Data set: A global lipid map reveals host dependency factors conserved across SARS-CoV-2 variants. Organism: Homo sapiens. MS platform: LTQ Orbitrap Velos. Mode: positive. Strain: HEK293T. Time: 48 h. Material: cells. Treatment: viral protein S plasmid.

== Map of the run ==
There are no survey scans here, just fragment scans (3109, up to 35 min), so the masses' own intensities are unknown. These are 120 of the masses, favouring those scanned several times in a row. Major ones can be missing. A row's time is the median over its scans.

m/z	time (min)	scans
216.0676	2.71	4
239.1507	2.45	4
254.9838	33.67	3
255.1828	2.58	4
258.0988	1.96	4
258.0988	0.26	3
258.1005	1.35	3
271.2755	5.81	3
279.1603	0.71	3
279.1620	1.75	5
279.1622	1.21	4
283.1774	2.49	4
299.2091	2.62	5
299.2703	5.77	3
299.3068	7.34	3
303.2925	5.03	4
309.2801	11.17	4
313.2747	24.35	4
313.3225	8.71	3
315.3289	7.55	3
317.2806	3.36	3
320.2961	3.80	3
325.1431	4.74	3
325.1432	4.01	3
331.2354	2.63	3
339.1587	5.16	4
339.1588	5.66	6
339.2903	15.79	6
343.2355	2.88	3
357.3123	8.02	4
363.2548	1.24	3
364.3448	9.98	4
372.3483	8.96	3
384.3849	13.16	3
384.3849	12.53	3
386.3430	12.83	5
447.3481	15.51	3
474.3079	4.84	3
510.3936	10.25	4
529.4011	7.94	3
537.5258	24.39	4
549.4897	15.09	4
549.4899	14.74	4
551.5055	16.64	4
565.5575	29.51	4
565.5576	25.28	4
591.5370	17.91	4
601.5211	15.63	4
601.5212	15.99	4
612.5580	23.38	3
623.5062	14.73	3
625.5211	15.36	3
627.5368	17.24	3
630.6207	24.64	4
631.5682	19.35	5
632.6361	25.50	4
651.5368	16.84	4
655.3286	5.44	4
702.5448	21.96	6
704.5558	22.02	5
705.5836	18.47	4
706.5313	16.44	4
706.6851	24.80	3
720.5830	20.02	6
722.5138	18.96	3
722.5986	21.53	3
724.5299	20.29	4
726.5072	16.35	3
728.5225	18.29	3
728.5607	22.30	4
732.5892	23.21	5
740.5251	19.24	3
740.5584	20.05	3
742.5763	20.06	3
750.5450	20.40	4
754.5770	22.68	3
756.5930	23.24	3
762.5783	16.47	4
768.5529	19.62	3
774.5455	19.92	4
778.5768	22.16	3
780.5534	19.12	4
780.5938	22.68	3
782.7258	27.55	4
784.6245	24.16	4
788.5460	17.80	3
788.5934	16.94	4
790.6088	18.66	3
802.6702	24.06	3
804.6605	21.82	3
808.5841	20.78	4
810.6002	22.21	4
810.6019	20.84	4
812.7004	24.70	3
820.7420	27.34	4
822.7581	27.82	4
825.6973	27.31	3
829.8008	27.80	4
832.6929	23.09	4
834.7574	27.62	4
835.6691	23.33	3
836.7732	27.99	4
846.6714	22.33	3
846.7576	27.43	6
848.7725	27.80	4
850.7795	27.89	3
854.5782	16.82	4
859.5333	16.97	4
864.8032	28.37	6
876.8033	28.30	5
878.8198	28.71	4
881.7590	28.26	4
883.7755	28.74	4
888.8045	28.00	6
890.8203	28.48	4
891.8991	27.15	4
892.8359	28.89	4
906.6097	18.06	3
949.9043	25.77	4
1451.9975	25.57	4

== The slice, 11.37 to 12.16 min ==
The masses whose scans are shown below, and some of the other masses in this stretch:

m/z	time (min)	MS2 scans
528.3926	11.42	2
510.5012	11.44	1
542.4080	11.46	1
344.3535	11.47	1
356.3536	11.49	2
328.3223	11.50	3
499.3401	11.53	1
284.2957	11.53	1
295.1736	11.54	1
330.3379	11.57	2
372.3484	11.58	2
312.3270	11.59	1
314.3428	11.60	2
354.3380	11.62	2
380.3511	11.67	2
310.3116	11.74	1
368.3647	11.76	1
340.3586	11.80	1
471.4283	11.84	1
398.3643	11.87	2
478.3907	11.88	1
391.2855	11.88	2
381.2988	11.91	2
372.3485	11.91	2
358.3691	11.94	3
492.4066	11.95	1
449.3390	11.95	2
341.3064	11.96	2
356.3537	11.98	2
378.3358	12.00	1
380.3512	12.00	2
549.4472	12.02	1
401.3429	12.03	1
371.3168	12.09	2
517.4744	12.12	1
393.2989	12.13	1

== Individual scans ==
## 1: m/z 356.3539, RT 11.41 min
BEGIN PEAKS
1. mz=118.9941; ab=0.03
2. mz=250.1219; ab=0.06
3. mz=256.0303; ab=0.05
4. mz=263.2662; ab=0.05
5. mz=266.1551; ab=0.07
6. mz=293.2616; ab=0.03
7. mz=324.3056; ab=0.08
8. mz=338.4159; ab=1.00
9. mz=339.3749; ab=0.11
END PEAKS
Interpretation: Composition C22H46NO2+; not identified further. A better scan would help confirm this. Much of the strong signal is not assigned to this ion.

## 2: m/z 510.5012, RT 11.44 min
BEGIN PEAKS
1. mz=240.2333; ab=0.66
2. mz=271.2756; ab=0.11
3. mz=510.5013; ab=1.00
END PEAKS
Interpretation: Tentative composition C31H64N3O2+. Class: Fatty Acyls.
Peaks: 240.2333: C15H30NO+; 271.2756: C16H35N2O+; 510.5013: precursor
Candidates for C31H63N3O2 [M+H]+, with the chance of each: CCCCCCCCCCCC(=O)NCCCN(C)CCCNC(=O)CCCCCCCCCCC 28%; not listed 72%

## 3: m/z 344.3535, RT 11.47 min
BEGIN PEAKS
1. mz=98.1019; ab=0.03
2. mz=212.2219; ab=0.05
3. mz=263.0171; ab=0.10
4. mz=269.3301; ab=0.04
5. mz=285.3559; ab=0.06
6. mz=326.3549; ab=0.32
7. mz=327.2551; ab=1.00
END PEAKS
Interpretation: Tentative composition C21H46NO2+. Much of the strong signal is not assigned to this ion.

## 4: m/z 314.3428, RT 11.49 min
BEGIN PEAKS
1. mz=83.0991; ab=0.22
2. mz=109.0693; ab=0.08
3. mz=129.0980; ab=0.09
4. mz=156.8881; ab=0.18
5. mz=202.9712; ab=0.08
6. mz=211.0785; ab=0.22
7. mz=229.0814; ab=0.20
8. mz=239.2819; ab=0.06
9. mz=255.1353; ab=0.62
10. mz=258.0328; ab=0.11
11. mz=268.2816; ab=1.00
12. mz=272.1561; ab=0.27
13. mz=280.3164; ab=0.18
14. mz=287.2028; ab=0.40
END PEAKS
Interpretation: Tentative composition C20H44NO+. A better scan would help confirm this. Much of the strong signal is not assigned to this ion.

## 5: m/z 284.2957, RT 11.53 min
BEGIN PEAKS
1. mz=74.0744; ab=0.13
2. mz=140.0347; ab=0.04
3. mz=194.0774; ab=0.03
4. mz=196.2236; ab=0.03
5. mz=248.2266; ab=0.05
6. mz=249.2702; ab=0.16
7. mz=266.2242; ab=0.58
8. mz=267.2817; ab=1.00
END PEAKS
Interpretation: Tentative composition C18H38NO+. A better scan would help confirm this. Much of the strong signal is not assigned to this ion.

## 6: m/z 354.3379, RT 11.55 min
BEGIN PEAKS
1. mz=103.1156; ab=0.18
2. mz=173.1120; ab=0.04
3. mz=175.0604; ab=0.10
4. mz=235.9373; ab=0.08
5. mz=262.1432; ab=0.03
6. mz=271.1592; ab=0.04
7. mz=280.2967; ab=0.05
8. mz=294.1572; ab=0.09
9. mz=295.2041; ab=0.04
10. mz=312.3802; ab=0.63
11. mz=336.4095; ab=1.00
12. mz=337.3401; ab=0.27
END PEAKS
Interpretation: Tentative composition C22H44NO2+. Much of the strong signal is not assigned to this ion.

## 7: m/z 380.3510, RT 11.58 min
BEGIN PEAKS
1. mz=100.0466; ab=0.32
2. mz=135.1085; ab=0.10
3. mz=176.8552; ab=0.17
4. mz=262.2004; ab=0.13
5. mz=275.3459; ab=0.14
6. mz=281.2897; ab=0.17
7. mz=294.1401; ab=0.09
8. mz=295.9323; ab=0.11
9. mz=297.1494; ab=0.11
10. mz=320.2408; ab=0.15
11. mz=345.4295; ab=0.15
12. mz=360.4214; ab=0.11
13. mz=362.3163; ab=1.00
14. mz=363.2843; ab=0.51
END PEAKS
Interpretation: Tentative composition C22H47NNaO2+. Another ion of the same compound would help confirm this. Much of the strong signal is not assigned to this ion.

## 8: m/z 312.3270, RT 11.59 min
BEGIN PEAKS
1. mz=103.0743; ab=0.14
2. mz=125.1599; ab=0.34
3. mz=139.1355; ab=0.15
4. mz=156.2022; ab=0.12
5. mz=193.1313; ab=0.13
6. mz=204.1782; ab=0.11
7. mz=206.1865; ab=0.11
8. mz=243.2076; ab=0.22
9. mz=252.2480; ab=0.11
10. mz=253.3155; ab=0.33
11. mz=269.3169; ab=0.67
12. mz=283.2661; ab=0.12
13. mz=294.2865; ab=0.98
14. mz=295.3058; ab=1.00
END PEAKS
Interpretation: Tentative composition C20H42NO+. Much of the strong signal is not assigned to this ion.

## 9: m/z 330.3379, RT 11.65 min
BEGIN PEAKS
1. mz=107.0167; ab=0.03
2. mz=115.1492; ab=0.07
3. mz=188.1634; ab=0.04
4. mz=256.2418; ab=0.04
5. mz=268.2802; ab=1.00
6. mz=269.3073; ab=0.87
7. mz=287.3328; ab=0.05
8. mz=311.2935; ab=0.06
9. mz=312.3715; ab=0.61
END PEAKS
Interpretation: Tentative composition C20H44NO2+. Much of the strong signal is not assigned to this ion.

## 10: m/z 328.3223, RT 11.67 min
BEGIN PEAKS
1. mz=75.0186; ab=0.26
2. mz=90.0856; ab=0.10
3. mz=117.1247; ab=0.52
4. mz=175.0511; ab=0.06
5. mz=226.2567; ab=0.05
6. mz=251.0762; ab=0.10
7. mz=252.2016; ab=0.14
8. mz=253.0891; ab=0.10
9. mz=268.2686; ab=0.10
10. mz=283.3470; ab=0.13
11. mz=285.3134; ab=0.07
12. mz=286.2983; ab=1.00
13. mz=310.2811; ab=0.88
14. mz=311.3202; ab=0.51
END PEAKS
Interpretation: Tentative composition C20H42NO2+. Much of the strong signal is not assigned to this ion.

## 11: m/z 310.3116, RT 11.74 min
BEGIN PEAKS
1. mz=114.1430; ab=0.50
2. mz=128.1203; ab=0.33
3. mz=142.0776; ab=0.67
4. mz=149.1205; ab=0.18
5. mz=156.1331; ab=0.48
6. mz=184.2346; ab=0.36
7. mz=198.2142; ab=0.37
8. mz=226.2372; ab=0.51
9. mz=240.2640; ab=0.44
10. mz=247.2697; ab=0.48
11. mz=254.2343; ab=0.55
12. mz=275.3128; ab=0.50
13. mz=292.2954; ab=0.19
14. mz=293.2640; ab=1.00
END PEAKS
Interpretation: Composition C20H40NO+; not identified further. A better scan would help confirm this. Much of the strong signal is not assigned to this ion.

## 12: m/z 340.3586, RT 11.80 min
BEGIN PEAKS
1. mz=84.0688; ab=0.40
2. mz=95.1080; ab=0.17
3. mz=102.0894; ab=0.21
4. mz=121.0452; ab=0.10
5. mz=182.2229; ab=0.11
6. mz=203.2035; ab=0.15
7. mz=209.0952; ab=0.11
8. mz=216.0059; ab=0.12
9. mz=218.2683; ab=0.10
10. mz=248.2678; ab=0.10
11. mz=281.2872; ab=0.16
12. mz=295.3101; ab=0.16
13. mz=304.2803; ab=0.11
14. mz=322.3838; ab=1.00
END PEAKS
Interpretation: Tentative composition C22H46NO+. A better scan would help confirm this. Much of the strong signal is not assigned to this ion.

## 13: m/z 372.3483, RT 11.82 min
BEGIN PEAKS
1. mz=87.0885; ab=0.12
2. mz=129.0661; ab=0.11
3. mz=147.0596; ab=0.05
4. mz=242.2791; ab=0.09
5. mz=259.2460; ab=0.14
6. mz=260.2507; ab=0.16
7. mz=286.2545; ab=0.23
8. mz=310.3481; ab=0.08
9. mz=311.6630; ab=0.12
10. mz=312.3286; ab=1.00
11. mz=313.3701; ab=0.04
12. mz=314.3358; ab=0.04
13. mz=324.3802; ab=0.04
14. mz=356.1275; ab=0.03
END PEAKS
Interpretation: Composition C22H46NO3+; not identified further.

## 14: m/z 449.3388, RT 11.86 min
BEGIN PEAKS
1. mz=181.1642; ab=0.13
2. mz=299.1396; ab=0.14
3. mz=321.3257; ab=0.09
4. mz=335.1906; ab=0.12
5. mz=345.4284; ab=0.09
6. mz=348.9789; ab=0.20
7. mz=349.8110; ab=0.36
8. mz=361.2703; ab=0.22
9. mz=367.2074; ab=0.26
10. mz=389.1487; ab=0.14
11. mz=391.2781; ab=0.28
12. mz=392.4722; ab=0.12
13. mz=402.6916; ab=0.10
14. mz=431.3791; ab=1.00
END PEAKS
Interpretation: Tentative composition C26H45N2O4+. A better scan would help confirm this. Much of the strong signal is not assigned to this ion.

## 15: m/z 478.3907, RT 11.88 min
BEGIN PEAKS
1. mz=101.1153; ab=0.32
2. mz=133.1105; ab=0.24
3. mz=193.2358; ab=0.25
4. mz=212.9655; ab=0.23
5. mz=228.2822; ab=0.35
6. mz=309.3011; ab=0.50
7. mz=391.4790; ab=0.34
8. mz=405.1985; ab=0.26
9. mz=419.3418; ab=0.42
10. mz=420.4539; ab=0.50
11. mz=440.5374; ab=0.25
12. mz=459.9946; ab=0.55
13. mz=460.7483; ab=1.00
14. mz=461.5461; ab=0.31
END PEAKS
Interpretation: Tentative composition C29H52NO4+. Much of the strong signal is not assigned to this ion.

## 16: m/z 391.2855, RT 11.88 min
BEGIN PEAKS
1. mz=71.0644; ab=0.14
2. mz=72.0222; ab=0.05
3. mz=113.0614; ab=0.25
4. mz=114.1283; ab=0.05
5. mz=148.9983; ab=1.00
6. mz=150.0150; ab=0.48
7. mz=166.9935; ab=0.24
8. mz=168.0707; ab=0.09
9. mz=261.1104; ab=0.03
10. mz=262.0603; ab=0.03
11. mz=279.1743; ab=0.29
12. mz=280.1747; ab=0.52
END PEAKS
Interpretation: Composition C24H39O4+; not identified further. A better scan would help confirm this. Much of the strong signal is not assigned to this ion.

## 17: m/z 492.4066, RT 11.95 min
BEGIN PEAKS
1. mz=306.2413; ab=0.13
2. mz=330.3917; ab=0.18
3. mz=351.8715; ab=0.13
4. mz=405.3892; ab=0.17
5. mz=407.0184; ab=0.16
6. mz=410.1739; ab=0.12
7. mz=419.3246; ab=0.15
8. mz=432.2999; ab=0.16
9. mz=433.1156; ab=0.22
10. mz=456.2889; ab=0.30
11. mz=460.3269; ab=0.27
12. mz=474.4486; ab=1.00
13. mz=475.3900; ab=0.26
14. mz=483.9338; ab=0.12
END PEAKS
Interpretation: Tentative composition C30H54NO4+. A better scan would help confirm this. Much of the strong signal is not assigned to this ion.

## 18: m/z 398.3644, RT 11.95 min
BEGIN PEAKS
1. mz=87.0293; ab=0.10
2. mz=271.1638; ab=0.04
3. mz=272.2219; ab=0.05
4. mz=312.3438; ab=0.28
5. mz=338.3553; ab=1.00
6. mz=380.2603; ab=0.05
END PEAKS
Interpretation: Tentative composition C24H48NO3+.

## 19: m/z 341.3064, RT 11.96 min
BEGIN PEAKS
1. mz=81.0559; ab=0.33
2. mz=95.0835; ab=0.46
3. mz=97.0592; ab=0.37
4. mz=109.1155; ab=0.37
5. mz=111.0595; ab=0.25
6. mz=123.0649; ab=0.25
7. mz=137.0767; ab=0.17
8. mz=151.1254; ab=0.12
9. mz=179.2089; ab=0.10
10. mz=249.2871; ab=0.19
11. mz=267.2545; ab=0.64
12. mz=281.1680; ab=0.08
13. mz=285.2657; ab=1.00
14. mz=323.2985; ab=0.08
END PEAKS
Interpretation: Composition C21H41O3+; not identified further. A better scan would help confirm this. Much of the strong signal is not assigned to this ion.

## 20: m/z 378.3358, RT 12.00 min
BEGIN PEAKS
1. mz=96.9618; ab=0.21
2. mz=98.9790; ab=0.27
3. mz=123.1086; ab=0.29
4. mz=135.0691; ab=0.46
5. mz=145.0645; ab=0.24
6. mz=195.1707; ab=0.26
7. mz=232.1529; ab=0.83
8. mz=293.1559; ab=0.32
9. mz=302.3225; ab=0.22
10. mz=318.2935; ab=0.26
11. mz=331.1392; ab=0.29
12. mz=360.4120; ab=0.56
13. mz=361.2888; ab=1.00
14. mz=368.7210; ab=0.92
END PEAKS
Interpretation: Tentative composition C22H45NNaO2+. Another ion of the same compound would help confirm this. Much of the strong signal is not assigned to this ion.

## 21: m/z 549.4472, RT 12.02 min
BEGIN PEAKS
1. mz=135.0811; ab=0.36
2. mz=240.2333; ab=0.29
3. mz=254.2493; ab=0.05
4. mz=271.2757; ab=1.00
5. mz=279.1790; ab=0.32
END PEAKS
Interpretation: Candidate ion formulas, none certain: C33H61N2O2S+ 0.79. The first would be C33H60N2O2S as [M+H]+. Assuming C33H61N2O2S+: fragment formulas: 279.1790 C17H27OS+, 271.2757 C16H35N2O+, 254.2493 C16H32NO+, 240.2333 C15H30NO+, 135.0811 C9H11O+.

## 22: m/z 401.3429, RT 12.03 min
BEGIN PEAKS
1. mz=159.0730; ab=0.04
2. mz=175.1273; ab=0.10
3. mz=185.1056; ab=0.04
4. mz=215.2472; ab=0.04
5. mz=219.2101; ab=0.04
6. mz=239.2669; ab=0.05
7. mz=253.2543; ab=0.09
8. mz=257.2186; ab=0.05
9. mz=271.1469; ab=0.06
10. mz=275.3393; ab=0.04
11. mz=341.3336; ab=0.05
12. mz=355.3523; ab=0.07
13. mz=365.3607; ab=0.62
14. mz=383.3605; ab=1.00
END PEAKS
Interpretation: Tentative composition C27H45O2+. Much of the strong signal is not assigned to this ion.

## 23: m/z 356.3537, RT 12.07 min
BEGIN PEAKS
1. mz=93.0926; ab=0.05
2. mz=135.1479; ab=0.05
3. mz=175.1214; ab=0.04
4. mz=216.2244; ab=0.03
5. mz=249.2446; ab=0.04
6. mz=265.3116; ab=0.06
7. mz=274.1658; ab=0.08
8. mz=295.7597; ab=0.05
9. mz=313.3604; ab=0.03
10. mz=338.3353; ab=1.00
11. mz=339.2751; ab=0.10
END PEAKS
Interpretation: Tentative composition C22H46NO2+. Much of the strong signal is not assigned to this ion.

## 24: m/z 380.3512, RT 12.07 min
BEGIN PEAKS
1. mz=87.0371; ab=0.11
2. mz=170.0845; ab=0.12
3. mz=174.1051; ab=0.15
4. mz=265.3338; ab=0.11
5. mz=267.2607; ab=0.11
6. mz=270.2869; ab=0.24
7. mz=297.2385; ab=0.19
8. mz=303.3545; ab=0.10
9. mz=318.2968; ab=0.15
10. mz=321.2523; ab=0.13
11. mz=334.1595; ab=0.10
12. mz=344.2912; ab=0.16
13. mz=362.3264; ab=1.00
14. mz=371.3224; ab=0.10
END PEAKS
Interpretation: Tentative composition C22H47NNaO2+. Another ion of the same compound would help confirm this. Much of the strong signal is not assigned to this ion.

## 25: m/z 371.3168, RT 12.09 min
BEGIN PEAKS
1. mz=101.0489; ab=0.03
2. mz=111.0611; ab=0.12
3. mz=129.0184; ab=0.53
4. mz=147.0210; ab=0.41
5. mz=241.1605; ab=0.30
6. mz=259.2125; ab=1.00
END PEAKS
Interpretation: Composition C22H43O4+; not identified further. A better scan would help confirm this. Much of the strong signal is not assigned to this ion.

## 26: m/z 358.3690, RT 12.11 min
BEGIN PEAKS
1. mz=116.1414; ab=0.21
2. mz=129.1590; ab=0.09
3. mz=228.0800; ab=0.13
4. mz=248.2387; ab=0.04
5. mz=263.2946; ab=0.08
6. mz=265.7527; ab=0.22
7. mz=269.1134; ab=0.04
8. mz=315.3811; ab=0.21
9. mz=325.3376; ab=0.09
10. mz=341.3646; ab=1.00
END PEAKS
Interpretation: Tentative composition C22H48NO2+.

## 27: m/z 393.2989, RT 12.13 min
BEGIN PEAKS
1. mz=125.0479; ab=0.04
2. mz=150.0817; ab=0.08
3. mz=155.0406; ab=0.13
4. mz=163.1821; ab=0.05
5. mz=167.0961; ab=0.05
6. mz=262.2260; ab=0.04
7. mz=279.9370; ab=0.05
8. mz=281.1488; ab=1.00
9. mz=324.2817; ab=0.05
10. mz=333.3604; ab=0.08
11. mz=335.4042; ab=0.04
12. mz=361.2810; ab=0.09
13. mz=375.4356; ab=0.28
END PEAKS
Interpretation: Composition C22H42NaO4+; not identified further. Another ion of the same compound would help confirm this. Much of the strong signal is not assigned to this ion.

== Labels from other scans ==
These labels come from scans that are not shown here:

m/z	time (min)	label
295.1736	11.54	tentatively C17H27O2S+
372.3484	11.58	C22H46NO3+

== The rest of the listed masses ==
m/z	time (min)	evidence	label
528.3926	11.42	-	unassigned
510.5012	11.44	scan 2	tentatively C31H64N3O2+
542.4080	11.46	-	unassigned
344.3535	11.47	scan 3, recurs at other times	tentatively C21H46NO2+ (the spectrum may be mixed) (perhaps background, or a peak's tail)
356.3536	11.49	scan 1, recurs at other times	probably C22H46NO2+ (the spectrum may be mixed) (perhaps background, or a peak's tail)
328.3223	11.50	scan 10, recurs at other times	tentatively C20H42NO2+ (the spectrum may be mixed) (perhaps background, or a peak's tail)
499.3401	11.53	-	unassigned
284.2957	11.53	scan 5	tentatively C18H38NO+ (the spectrum may be mixed)
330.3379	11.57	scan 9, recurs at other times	tentatively C20H44NO2+ (the spectrum may be mixed) (perhaps background, or a peak's tail)
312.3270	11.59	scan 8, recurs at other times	tentatively C20H42NO+ (the spectrum may be mixed) (perhaps background, or a peak's tail)
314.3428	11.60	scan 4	tentatively C20H44NO+ (the spectrum may be mixed)
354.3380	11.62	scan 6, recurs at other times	tentatively C22H44NO2+ (the spectrum may be mixed) (perhaps background, or a peak's tail)
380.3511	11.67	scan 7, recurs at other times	tentatively C22H47NNaO2+ (the spectrum may be mixed) (perhaps background, or a peak's tail)
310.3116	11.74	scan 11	probably C20H40NO+ (the spectrum may be mixed)
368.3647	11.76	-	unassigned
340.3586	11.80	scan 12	tentatively C22H46NO+ (the spectrum may be mixed)
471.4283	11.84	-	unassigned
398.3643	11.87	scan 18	tentatively C24H48NO3+
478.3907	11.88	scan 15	tentatively C29H52NO4+ (the spectrum may be mixed)
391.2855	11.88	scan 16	probably C24H39O4+ (the spectrum may be mixed)
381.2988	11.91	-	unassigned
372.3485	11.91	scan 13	probably C22H46NO3+
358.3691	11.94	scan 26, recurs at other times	tentatively C22H48NO2+ (perhaps background, or a peak's tail)
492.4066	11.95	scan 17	tentatively C30H54NO4+ (the spectrum may be mixed)
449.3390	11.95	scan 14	tentatively C26H45N2O4+ (the spectrum may be mixed)
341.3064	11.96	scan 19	probably C21H41O3+ (the spectrum may be mixed)
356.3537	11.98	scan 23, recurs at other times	tentatively C22H46NO2+ (the spectrum may be mixed) (perhaps background, or a peak's tail)
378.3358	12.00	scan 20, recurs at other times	tentatively C22H45NNaO2+ (the spectrum may be mixed) (perhaps background, or a peak's tail)
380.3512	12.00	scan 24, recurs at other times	tentatively C22H47NNaO2+ (the spectrum may be mixed) (perhaps background, or a peak's tail)
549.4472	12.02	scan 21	unassigned
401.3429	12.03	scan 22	tentatively C27H45O2+ (the spectrum may be mixed)
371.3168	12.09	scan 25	probably C22H43O4+ (the spectrum may be mixed)
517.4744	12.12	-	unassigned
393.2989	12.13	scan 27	probably C22H42NaO4+ (the spectrum may be mixed)